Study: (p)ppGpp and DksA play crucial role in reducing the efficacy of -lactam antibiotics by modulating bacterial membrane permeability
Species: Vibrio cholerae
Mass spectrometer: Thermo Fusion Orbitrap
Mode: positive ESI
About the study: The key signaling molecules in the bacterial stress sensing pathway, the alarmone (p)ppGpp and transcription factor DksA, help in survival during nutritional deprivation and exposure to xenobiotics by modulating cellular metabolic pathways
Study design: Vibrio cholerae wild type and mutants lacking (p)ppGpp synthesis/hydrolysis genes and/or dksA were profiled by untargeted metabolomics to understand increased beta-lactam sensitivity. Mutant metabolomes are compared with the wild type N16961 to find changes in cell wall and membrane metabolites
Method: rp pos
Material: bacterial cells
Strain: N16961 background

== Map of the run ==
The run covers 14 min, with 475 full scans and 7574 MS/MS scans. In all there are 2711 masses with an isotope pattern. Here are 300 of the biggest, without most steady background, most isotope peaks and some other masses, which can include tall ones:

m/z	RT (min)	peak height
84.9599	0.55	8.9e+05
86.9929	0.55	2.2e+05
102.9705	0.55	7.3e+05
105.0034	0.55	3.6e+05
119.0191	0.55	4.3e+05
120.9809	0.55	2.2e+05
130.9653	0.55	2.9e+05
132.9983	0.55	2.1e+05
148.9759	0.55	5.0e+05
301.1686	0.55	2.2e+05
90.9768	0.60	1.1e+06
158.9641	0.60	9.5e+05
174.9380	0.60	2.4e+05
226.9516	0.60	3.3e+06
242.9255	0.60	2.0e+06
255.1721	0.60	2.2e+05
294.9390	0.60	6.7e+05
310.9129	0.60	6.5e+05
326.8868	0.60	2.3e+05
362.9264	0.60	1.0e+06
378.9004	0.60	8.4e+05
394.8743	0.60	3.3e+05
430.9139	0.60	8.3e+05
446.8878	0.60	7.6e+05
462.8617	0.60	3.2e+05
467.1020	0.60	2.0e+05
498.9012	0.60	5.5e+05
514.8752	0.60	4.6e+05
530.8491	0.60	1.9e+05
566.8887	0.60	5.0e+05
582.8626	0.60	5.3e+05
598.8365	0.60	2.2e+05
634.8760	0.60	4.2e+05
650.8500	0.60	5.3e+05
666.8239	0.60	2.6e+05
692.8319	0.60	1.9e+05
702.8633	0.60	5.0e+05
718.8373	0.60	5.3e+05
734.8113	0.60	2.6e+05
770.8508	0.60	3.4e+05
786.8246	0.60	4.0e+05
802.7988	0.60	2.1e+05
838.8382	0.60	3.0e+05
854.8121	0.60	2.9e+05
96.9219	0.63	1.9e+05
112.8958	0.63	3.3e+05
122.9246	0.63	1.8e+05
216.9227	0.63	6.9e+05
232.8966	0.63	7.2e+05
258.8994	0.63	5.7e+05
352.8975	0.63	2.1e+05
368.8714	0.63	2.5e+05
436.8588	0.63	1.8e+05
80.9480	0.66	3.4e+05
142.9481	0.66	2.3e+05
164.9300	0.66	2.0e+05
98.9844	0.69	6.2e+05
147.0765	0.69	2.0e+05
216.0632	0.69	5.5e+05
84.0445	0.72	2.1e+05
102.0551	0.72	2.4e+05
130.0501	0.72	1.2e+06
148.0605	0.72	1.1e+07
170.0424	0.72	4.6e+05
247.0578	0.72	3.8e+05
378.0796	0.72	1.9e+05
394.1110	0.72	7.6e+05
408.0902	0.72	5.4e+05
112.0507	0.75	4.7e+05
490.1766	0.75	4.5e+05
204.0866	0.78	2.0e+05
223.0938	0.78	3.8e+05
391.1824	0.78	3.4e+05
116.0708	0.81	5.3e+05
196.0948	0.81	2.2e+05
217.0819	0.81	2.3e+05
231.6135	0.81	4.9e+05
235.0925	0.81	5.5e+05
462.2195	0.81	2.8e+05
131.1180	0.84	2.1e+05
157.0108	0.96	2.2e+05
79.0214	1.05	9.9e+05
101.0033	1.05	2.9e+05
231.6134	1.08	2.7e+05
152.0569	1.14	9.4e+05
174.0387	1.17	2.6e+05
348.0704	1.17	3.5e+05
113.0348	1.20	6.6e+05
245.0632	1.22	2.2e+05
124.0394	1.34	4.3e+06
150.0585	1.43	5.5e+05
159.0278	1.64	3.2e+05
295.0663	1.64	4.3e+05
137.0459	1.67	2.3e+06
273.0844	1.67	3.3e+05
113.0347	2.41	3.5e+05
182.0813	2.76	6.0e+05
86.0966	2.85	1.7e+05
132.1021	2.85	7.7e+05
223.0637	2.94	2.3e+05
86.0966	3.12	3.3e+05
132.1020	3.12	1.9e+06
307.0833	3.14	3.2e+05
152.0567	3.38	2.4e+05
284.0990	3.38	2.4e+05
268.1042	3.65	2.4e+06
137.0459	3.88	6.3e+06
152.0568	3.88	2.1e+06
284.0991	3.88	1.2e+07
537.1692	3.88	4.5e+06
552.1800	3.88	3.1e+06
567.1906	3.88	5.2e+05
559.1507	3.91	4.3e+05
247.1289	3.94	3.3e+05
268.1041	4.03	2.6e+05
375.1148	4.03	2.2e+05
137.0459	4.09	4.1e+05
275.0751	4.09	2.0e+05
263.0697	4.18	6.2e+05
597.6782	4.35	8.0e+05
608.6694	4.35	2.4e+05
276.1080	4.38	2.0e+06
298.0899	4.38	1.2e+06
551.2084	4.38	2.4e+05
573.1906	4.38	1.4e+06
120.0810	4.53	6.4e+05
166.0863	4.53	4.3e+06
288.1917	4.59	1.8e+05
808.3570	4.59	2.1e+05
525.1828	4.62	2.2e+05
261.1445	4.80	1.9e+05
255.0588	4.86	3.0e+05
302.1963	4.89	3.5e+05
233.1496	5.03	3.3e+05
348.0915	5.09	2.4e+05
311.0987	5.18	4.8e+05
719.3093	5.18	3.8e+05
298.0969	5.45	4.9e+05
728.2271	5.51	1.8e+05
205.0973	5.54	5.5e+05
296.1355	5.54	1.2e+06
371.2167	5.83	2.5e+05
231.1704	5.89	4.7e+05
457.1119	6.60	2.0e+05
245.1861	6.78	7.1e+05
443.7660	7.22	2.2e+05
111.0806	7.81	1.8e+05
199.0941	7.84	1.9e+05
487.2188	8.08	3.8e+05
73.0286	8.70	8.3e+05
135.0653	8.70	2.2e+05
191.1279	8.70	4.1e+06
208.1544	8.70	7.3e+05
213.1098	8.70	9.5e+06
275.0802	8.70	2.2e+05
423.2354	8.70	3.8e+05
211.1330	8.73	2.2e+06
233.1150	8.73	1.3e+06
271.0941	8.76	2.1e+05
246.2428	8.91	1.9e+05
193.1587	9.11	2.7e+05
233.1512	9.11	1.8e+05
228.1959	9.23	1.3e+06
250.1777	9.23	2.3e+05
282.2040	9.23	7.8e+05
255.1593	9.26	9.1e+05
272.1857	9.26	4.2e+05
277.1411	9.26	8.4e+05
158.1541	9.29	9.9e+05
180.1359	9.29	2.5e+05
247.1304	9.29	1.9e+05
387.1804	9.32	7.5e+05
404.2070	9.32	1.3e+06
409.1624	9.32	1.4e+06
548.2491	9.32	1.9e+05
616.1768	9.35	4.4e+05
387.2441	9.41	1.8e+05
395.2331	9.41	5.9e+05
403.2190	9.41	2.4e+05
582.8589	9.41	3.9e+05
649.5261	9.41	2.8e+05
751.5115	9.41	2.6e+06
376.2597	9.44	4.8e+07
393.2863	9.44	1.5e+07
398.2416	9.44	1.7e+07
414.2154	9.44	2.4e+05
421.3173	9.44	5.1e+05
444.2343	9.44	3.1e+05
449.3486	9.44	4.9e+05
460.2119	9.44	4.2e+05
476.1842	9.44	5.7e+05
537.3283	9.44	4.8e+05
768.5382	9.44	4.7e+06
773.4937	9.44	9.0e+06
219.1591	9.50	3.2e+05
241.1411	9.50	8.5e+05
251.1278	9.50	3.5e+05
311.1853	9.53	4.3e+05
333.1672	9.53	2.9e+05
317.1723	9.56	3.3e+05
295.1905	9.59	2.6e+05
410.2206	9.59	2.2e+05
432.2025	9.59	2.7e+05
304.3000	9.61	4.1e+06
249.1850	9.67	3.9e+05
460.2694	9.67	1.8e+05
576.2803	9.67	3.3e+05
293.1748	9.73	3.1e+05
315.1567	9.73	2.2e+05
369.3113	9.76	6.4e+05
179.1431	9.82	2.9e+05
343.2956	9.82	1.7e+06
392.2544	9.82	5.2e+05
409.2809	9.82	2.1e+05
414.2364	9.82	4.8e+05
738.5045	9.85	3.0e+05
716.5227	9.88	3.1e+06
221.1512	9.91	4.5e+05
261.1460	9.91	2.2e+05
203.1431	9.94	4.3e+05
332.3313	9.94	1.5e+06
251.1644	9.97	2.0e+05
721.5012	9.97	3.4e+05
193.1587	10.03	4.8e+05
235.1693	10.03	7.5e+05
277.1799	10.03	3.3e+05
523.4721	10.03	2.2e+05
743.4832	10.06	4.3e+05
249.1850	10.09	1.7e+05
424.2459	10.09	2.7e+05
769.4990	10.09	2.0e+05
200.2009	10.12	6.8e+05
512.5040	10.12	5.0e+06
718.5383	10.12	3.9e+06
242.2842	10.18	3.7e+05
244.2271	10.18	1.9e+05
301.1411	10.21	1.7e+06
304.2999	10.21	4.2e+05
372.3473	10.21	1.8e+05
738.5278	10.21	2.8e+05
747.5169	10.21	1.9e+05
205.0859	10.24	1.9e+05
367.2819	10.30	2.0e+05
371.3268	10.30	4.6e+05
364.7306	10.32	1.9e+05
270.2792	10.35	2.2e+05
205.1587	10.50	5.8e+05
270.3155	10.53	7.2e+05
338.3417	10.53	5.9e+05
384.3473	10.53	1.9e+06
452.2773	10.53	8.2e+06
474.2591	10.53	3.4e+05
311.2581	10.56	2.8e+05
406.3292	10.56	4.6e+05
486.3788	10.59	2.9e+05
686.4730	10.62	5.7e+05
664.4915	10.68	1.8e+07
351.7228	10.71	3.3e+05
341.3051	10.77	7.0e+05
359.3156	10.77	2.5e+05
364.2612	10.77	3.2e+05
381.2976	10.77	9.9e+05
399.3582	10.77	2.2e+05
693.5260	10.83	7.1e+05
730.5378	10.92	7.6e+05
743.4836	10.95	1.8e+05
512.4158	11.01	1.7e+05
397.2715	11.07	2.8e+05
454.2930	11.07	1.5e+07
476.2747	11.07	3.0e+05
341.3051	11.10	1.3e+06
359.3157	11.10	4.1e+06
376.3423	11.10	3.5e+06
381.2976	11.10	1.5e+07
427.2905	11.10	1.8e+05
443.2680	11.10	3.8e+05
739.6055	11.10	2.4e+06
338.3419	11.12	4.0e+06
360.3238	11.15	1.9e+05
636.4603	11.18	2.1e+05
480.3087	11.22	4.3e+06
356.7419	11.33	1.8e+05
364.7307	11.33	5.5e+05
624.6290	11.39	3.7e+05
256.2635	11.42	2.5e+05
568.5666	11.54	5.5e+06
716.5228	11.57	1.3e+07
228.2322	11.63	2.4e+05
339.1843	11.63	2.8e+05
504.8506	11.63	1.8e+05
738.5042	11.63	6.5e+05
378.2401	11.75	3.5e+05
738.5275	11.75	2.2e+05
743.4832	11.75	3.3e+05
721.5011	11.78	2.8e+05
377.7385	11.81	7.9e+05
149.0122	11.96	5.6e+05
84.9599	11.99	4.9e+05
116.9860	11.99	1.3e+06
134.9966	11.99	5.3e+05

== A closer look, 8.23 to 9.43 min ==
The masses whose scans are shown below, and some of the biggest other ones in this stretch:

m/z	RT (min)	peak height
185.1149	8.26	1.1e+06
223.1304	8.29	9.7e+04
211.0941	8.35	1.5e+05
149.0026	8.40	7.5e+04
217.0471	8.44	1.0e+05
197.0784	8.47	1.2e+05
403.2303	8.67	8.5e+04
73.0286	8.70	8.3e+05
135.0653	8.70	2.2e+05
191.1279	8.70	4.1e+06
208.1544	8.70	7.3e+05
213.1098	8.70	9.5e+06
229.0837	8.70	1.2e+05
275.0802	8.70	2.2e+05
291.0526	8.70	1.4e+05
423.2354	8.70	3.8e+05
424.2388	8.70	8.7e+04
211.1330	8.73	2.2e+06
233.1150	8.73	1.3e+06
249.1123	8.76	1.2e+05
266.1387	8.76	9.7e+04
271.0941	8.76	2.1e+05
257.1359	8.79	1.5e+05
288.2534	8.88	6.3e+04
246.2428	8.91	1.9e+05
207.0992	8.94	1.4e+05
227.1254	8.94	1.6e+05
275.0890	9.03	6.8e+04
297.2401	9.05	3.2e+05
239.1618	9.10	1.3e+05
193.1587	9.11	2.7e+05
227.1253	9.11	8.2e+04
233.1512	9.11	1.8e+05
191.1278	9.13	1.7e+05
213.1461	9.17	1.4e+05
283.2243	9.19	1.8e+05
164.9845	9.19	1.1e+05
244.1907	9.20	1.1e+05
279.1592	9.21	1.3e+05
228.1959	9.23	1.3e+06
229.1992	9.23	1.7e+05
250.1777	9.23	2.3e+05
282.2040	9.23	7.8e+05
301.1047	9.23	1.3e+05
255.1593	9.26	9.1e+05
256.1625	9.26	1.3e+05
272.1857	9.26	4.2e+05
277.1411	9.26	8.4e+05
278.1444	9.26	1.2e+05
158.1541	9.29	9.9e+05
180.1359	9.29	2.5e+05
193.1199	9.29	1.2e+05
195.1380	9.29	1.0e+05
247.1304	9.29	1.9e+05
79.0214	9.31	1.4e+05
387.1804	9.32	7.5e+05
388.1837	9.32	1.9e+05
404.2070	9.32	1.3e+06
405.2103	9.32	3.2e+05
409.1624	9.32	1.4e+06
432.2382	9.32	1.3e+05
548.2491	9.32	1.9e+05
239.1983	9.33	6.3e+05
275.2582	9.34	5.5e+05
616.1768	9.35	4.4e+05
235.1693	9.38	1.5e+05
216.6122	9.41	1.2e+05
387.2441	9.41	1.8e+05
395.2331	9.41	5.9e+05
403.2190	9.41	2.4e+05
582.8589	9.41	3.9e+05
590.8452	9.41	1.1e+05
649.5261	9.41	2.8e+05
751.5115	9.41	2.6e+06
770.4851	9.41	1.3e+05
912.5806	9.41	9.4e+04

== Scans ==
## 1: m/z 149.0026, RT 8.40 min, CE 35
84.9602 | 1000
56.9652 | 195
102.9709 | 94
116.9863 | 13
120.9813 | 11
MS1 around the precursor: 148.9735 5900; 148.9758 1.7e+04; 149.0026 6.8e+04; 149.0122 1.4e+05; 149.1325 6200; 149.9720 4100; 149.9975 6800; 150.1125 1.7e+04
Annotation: Reads as inorganic or metal-containing ion. The spectrum may be mixed.

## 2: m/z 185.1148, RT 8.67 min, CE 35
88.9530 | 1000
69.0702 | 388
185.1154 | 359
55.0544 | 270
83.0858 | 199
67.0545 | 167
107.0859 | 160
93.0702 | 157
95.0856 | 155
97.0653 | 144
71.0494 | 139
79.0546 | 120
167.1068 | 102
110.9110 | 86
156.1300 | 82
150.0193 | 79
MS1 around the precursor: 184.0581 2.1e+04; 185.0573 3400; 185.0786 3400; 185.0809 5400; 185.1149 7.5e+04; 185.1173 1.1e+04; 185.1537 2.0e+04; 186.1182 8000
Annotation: Best ion formula, uncertain: C8H18NaO3+.
Annotated peaks: 55.0544 C4H7+; 67.0545 C5H7+; 69.0702 C5H9+; 71.0494 C4H7O+; 79.0546 C6H7+; 83.0858 C6H11+; 93.0702 C7H9+; 95.0856 C7H11+; 97.0653 C6H9O+; 107.0859 C8H11+; 185.1154 C8H18NaO3+ (precursor)

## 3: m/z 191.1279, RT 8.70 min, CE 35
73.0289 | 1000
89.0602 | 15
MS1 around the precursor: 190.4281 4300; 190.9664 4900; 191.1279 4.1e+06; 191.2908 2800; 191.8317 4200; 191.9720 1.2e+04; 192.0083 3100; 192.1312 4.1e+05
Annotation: Ion C9H19O4+, likely [M+H]+ of C9H18O4; structure open.
Annotated peaks: 73.0289 C3H5O2+
Structure candidates for C9H18O4 [M+H]+, most likely first: 2-(2-butoxyethoxy)ethyl formate, CCCCOCCOCCOC=O (0.26); not listed (0.74)

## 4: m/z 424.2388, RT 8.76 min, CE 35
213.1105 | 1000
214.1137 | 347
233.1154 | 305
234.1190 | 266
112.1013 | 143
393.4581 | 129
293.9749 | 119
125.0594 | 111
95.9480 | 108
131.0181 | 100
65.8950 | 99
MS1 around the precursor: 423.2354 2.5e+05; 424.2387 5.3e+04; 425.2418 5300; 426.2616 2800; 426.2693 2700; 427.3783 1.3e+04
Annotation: Best ion formula, uncertain: C21H36NaO7+. The selected precursor is its M+1 isotope peak.

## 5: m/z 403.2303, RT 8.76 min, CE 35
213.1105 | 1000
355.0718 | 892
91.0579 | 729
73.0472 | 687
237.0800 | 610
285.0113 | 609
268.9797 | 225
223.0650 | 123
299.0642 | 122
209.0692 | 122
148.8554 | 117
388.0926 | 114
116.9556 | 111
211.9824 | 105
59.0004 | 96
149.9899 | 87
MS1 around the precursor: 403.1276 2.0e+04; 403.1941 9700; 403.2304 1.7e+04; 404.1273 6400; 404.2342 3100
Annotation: Elutes with scan 3, and the two masses fit one molecule, C9H18O4, as [M+H]+ there and [2M+Na]+ here. Without that clue: Reads as siloxane background ion. The spectrum may be mixed.

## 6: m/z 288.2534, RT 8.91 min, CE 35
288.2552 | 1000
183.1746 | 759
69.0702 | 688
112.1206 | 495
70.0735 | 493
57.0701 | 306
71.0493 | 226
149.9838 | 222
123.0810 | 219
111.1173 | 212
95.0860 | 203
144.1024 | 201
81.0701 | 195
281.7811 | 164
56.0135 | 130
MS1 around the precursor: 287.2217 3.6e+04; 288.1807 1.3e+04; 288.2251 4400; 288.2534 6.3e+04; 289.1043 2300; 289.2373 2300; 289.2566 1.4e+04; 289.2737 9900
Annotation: Best ion formula, uncertain: C16H34NO3+.
Annotated peaks: 56.0135 C2H2NO+; 57.0701 C4H9+; 69.0702 C5H9+; 71.0493 C4H7O+; 81.0701 C6H9+; 95.0860 C7H11+; 111.1173 C8H15+; 123.0810 C8H11O+; 144.1024 C7H14NO2+; 183.1746 C12H23O+; 288.2552 C16H34NO3+ (precursor)

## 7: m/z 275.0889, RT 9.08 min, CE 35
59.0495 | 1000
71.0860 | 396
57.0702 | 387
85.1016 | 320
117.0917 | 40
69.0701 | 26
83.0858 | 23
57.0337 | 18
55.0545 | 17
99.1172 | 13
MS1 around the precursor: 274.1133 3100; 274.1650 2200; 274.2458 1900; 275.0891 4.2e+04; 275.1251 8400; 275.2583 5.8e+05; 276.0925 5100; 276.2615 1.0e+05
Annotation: Low-mass fragments fit 85.1016 C6H13+, 71.0860 C5H11+, 59.0495 C3H7O+, 57.0702 C4H9+. Formula candidates: C13H16NaO5+ 0.39. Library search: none. The spectrum may be mixed.

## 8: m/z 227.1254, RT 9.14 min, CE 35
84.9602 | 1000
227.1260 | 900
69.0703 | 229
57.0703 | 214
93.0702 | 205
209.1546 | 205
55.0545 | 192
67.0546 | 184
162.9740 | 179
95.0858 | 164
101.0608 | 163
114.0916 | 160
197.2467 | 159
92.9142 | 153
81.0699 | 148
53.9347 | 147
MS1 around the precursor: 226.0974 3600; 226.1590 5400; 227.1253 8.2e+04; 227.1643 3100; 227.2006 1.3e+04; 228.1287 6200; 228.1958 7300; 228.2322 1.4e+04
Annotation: Low-mass fragments fit 69.0703 C5H9+, 57.0703 C4H9+, 55.0545 C4H7+. No formula scored well. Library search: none.

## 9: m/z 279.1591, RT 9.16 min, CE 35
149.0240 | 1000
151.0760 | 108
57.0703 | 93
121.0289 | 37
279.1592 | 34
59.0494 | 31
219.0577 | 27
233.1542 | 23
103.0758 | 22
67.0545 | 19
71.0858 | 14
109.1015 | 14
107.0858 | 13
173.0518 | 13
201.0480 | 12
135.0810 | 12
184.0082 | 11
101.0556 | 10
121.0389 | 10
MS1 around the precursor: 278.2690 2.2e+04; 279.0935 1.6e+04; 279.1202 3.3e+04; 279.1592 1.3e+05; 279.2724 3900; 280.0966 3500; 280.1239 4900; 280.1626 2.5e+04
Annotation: Likely Dibutyl phthalate, CCCCOC(=O)c1ccccc1C(=O)OCCCC or a close isomer (C16H22O4, [M+H]+). Likely class: Benzene and substituted derivatives.
Annotated peaks: 57.0703 C4H9+; 149.0240 C8H5O3+; 151.0760 C9H11O2+; 279.1592 C16H23O4+ (precursor)

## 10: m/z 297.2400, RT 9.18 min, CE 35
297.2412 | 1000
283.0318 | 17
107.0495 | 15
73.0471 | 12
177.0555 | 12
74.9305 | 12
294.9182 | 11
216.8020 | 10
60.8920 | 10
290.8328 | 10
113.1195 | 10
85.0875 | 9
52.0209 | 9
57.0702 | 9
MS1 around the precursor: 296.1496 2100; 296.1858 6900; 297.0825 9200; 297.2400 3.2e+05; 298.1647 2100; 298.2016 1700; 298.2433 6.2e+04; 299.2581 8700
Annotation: Composition C16H34NaO3+; not identified further. This ion alone may not settle the call.

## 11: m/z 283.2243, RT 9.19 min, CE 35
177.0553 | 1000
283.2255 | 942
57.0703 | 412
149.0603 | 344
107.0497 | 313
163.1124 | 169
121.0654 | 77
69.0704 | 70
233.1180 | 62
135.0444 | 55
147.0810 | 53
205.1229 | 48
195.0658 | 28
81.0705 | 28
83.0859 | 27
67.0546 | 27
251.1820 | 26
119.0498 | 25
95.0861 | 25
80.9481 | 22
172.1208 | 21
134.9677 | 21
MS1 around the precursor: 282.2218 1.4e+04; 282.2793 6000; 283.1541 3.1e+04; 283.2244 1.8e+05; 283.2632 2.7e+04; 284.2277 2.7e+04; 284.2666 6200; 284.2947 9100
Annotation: Composition C15H32NaO3+; not identified further. This ion alone may not settle the call.

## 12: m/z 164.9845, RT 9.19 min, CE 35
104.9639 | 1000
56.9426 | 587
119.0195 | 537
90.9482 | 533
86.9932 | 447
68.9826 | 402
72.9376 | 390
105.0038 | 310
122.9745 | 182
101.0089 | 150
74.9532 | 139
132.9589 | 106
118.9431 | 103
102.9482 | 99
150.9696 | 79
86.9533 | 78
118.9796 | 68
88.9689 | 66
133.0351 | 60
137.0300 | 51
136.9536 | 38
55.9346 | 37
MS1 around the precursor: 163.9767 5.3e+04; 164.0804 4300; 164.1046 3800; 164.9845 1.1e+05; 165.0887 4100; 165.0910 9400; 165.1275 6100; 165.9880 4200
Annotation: Reads as inorganic or metal-containing ion.

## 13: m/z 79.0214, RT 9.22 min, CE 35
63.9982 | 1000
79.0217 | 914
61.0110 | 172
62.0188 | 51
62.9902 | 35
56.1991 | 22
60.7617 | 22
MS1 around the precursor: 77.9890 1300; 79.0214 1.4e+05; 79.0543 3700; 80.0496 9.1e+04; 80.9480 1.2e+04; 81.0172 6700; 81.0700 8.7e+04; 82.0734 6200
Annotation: [M+H]+ of C2H6OS: Dimethyl sulfoxide, C[S+](C)[O-].
Annotated peaks: 61.0110 C2H5S+; 79.0217 C2H7OS+ (precursor)
Structure candidates for C2H6OS [M+H]+, most likely first: Dimethyl sulfoxide, C[S+](C)[O-] (0.90); not listed (0.10)

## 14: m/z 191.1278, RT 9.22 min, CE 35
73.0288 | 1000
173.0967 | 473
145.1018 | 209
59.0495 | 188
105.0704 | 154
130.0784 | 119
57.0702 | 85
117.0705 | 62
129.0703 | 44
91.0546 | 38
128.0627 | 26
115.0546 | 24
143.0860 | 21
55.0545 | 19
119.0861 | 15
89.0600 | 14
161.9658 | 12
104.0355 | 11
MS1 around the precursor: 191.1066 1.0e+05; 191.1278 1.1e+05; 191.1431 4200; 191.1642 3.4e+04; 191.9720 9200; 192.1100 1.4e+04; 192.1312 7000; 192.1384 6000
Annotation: Best ion formula, uncertain: C9H19O4+. This spectrum alone may not be enough to confirm it. The spectrum may be mixed.
Annotated peaks: 57.0702 C4H9+; 59.0495 C3H7O+; 73.0288 C3H5O2+; 105.0704 C8H9+
Structure candidates for C9H18O4 [M+H]+, most likely first: 2-(2-butoxyethoxy)ethyl formate, CCCCOCCOCCOC=O (0.19); not listed (0.81)

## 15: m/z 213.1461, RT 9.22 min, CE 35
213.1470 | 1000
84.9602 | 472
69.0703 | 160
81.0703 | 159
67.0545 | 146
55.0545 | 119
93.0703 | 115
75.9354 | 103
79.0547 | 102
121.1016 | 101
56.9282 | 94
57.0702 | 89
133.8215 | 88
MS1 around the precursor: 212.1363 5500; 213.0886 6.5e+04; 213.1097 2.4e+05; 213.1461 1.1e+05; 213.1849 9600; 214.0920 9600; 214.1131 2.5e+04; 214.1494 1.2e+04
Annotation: Low-mass fragments fit 57.0702 C4H9+. No formula scored well. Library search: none. The spectrum may be mixed.

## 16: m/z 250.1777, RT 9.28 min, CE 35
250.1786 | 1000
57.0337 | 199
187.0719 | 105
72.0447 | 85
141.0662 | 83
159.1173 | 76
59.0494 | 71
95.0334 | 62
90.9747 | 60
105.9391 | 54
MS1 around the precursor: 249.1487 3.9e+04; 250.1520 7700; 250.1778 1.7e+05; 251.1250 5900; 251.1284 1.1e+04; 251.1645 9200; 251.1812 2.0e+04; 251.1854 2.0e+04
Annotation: Ion C13H25NNaO2+, likely [M+Na]+ of C13H25NO2; structure open. This ion alone may not settle the call.
Annotated peaks: 57.0337 C3H5O+; 59.0494 C3H7O+; 72.0447 C3H6NO+; 159.1173 C12H15+; 250.1786 C13H25NNaO2+ (precursor)

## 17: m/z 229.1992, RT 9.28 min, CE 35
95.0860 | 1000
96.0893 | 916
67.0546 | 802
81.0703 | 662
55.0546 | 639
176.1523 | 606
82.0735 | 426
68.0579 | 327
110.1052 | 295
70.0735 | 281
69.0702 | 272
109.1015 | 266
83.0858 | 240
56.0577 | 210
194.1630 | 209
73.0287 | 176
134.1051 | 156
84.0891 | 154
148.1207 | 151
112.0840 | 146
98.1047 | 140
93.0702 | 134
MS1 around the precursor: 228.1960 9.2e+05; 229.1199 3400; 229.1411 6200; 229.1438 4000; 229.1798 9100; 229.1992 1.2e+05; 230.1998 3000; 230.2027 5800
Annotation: Composition C13H26NO2+; not identified further. The selected precursor is its M+1 isotope peak.

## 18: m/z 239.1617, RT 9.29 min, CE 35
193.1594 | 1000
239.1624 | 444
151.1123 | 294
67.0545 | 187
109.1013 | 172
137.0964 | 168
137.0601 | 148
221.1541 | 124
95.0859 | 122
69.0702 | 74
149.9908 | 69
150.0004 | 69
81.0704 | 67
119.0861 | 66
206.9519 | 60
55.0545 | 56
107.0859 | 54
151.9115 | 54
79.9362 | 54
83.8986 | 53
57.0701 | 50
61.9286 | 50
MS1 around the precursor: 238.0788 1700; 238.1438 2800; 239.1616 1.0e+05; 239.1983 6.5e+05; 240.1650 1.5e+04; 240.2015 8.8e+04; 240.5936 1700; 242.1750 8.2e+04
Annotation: Best ion formula, uncertain: C12H24NaO3+. The spectrum may be mixed.

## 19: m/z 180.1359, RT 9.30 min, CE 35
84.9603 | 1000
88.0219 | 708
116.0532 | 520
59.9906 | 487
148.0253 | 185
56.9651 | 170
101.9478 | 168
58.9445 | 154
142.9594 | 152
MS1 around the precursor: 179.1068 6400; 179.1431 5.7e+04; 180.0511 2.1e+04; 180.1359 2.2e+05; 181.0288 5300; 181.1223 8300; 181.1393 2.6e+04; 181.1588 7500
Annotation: Composition C9H19NNaO+; not identified further. This ion alone may not settle the call. Some main peaks are unassigned, so the spectrum may be mixed.

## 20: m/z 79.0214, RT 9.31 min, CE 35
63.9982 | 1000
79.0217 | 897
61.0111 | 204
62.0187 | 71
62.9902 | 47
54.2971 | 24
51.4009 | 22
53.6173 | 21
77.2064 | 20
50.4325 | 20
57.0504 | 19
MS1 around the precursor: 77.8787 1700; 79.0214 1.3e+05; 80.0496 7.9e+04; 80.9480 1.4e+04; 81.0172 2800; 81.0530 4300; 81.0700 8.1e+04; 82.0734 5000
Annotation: [M+H]+ of C2H6OS: Dimethyl sulfoxide, C[S+](C)[O-].
Annotated peaks: 61.0111 C2H5S+; 62.9902 CH3OS+; 79.0217 C2H7OS+ (precursor)
Structure candidates for C2H6OS [M+H]+, most likely first: Dimethyl sulfoxide, C[S+](C)[O-] (0.90); not listed (0.10)

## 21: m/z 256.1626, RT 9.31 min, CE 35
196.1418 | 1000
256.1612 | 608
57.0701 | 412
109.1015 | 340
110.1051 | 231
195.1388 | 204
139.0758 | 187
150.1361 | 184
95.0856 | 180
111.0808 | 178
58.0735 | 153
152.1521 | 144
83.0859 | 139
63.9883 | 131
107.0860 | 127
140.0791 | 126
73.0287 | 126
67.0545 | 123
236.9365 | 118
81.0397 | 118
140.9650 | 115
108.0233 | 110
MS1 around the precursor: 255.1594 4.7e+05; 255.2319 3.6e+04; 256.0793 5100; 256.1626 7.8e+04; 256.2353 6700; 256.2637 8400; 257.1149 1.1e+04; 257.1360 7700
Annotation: Composition C14H23O4+; not identified further. The selected precursor is its M+1 isotope peak.

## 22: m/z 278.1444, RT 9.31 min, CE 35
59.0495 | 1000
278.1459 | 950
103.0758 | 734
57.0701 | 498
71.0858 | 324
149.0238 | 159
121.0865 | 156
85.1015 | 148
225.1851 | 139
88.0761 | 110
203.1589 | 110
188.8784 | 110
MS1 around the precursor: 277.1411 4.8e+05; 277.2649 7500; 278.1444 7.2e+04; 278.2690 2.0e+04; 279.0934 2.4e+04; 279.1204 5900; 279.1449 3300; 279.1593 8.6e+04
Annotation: Low-mass fragments fit 121.0865 C5H13O3+, 103.0758 C5H11O2+, 88.0761 C4H10NO+, 71.0858 C5H11+, 59.0495 C3H7O+, 57.0701 C4H9+. No formula scored well. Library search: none.

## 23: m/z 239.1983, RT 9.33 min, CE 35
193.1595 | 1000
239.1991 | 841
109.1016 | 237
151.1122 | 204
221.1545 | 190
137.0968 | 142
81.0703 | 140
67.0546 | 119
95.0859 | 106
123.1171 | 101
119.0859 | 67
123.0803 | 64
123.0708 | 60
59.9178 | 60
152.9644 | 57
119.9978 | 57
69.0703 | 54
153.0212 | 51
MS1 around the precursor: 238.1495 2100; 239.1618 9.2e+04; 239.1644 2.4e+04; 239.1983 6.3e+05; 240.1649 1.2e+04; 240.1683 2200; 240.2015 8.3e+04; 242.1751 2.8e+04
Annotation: No formula scored well. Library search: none.

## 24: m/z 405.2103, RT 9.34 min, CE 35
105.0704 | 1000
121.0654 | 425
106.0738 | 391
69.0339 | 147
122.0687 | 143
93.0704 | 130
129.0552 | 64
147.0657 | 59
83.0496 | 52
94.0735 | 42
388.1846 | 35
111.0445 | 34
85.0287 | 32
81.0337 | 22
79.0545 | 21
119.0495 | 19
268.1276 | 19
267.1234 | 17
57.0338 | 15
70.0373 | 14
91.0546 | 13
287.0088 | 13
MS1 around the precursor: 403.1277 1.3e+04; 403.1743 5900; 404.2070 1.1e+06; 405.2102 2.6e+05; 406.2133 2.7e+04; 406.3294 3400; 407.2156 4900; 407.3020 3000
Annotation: Ion C22H30NO6+, likely [M+NH4]+ of C22H26O6; structure open. The selected precursor is its M+1 isotope peak.

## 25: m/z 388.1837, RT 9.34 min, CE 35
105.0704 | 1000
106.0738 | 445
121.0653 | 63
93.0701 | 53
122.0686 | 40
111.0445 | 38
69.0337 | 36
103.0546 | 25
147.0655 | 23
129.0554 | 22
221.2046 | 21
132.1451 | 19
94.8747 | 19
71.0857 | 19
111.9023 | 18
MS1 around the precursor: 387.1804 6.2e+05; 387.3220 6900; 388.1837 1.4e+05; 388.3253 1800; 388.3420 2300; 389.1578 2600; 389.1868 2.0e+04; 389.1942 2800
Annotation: Ion C22H27O6+, likely [M+H]+ of C22H26O6; structure open. The selected precursor is its M+1 isotope peak.

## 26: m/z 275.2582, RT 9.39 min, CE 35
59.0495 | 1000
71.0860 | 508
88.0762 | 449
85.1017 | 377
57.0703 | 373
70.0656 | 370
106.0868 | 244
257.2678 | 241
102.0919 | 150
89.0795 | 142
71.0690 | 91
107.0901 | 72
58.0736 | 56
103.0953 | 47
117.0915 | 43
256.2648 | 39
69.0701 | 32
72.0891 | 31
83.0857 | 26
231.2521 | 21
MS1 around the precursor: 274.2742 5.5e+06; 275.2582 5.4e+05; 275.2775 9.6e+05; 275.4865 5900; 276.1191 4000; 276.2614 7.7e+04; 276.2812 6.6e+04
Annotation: Low-mass fragments fit 85.1017 C6H13+, 71.0860 C5H11+, 70.0656 C4H8N+, 59.0495 C3H7O+, 57.0703 C4H9+. No formula scored well. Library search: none. The spectrum may be mixed.

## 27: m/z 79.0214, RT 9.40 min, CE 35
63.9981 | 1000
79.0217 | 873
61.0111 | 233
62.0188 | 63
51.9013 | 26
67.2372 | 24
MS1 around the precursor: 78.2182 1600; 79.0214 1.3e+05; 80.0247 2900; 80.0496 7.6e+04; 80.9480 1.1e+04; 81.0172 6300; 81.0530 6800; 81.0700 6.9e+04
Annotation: [M+H]+ of C2H6OS: Dimethyl sulfoxide, C[S+](C)[O-].
Annotated peaks: 61.0111 C2H5S+; 79.0217 C2H7OS+ (precursor)
Structure candidates for C2H6OS [M+H]+, most likely first: Dimethyl sulfoxide, C[S+](C)[O-] (0.90); not listed (0.10)

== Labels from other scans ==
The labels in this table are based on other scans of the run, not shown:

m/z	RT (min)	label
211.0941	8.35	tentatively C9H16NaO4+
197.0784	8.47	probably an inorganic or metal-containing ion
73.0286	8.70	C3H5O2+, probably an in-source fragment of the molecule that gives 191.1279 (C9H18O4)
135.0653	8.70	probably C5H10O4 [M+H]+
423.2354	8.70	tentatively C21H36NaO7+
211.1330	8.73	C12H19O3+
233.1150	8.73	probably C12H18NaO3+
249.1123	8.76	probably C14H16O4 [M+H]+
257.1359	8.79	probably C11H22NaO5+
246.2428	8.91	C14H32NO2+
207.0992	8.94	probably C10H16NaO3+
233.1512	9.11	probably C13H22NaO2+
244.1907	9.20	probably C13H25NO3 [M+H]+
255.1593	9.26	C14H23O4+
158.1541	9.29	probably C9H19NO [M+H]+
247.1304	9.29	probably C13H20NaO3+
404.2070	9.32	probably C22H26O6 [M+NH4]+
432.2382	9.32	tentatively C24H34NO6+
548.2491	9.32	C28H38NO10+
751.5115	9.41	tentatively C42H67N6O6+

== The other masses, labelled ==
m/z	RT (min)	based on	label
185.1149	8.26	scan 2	tentatively C8H18NaO3+
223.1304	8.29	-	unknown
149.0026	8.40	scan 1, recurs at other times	probably an inorganic or metal-containing ion (perhaps background, or a peak's tail)
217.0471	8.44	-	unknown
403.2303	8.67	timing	probably [2M+Na]+ of the molecule that gives 191.1279 (C9H18O4)
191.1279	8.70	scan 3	probably C9H18O4 [M+H]+
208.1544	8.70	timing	probably [M+NH4]+ of the molecule that gives 191.1279 (C9H18O4)
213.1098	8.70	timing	probably [M+Na]+ of the molecule that gives 191.1279 (C9H18O4)
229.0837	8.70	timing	probably [M+K]+ of the molecule that gives 191.1279 (C9H18O4)
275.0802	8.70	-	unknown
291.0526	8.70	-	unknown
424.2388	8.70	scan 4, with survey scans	probably an isotope peak of 423.2354
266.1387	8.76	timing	probably [M+NH4]+ of the molecule that gives 249.1123 (C14H16O4)
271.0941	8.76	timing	probably [M+Na]+ of the molecule that gives 249.1123 (C14H16O4)
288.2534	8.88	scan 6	tentatively C16H34NO3+
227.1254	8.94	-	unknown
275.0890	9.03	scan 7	unknown
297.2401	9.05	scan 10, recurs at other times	probably C16H34NaO3+ (perhaps background, or a peak's tail)
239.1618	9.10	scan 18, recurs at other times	tentatively C12H24NaO3+ (the spectrum may be mixed) (perhaps background, or a peak's tail)
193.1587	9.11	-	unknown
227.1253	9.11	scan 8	unknown
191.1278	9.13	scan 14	tentatively C9H19O4+ (the spectrum may be mixed)
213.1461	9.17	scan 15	unknown
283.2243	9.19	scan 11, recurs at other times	probably C15H32NaO3+ (perhaps background, or a peak's tail)
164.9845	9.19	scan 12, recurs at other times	probably an inorganic or metal-containing ion (perhaps background, or a peak's tail)
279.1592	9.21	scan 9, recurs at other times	likely Dibutyl phthalate or an isomer, C16H22O4 [M+H]+, usually a lab contaminant (perhaps background, or a peak's tail)
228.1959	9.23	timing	probably [M+H]+ of the molecule that gives 250.1777 (C13H25NO2)
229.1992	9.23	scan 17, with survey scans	probably an isotope peak of 228.1959
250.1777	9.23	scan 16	probably C13H25NO2 [M+Na]+
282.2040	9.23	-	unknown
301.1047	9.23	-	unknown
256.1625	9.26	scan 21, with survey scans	probably an isotope peak of 255.1593
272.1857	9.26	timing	probably [M+NH4]+ of the molecule that gives 255.1593 (C14H22O4)
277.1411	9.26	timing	probably [M+Na]+ of the molecule that gives 255.1593 (C14H22O4)
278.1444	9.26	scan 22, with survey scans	probably an isotope peak of 277.1411
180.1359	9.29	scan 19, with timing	probably [M+Na]+ of the molecule that gives 158.1541 (C9H19NO)
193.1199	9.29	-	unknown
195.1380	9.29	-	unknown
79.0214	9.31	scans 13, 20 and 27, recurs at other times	Dimethyl sulfoxide, C2H6OS [M+H]+, usually a lab contaminant (perhaps background, or a peak's tail)
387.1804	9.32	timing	probably [M+H]+ of the molecule that gives 404.2070 (C22H26O6)
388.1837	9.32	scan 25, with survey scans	probably an isotope peak of 387.1804
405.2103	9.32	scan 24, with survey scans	probably an isotope peak of 404.2070
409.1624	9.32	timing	probably [M+Na]+ of the molecule that gives 404.2070 (C22H26O6)
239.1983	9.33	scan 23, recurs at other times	unknown (perhaps background, or a peak's tail)
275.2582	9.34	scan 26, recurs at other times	unknown (perhaps background, or a peak's tail)
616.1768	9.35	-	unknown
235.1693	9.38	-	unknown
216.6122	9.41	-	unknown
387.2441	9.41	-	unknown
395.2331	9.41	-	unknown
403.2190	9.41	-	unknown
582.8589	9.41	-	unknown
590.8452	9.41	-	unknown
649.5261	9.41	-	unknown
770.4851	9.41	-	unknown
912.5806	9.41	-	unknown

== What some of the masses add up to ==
- At 8.70 min, 6 masses probably come from one molecule, C9H18O4: 191.1279 [M+H]+, 213.1098 [M+Na]+, 208.1544 [M+NH4]+, 229.0837 [M+K]+, 403.2303 [2M+Na]+ and 73.0286 fragment.
- At 8.76 min, 3 masses probably come from one molecule, C14H16O4: 249.1123 [M+H]+, 271.0941 [M+Na]+ and 266.1387 [M+NH4]+.
- At 9.23 min, 2 masses probably come from one molecule, C13H25NO2: 250.1777 [M+Na]+ and 228.1959 [M+H]+.
- At 9.26 min, 3 masses probably come from one molecule, C14H22O4: 255.1593 [M+H]+, 277.1411 [M+Na]+ and 272.1857 [M+NH4]+.
- At 9.29 min, 2 masses probably come from one molecule, C9H19NO: 158.1541 [M+H]+ and 180.1359 [M+Na]+.
- At 9.32 min, 3 masses probably come from one molecule, C22H26O6: 404.2070 [M+NH4]+, 387.1804 [M+H]+ and 409.1624 [M+Na]+.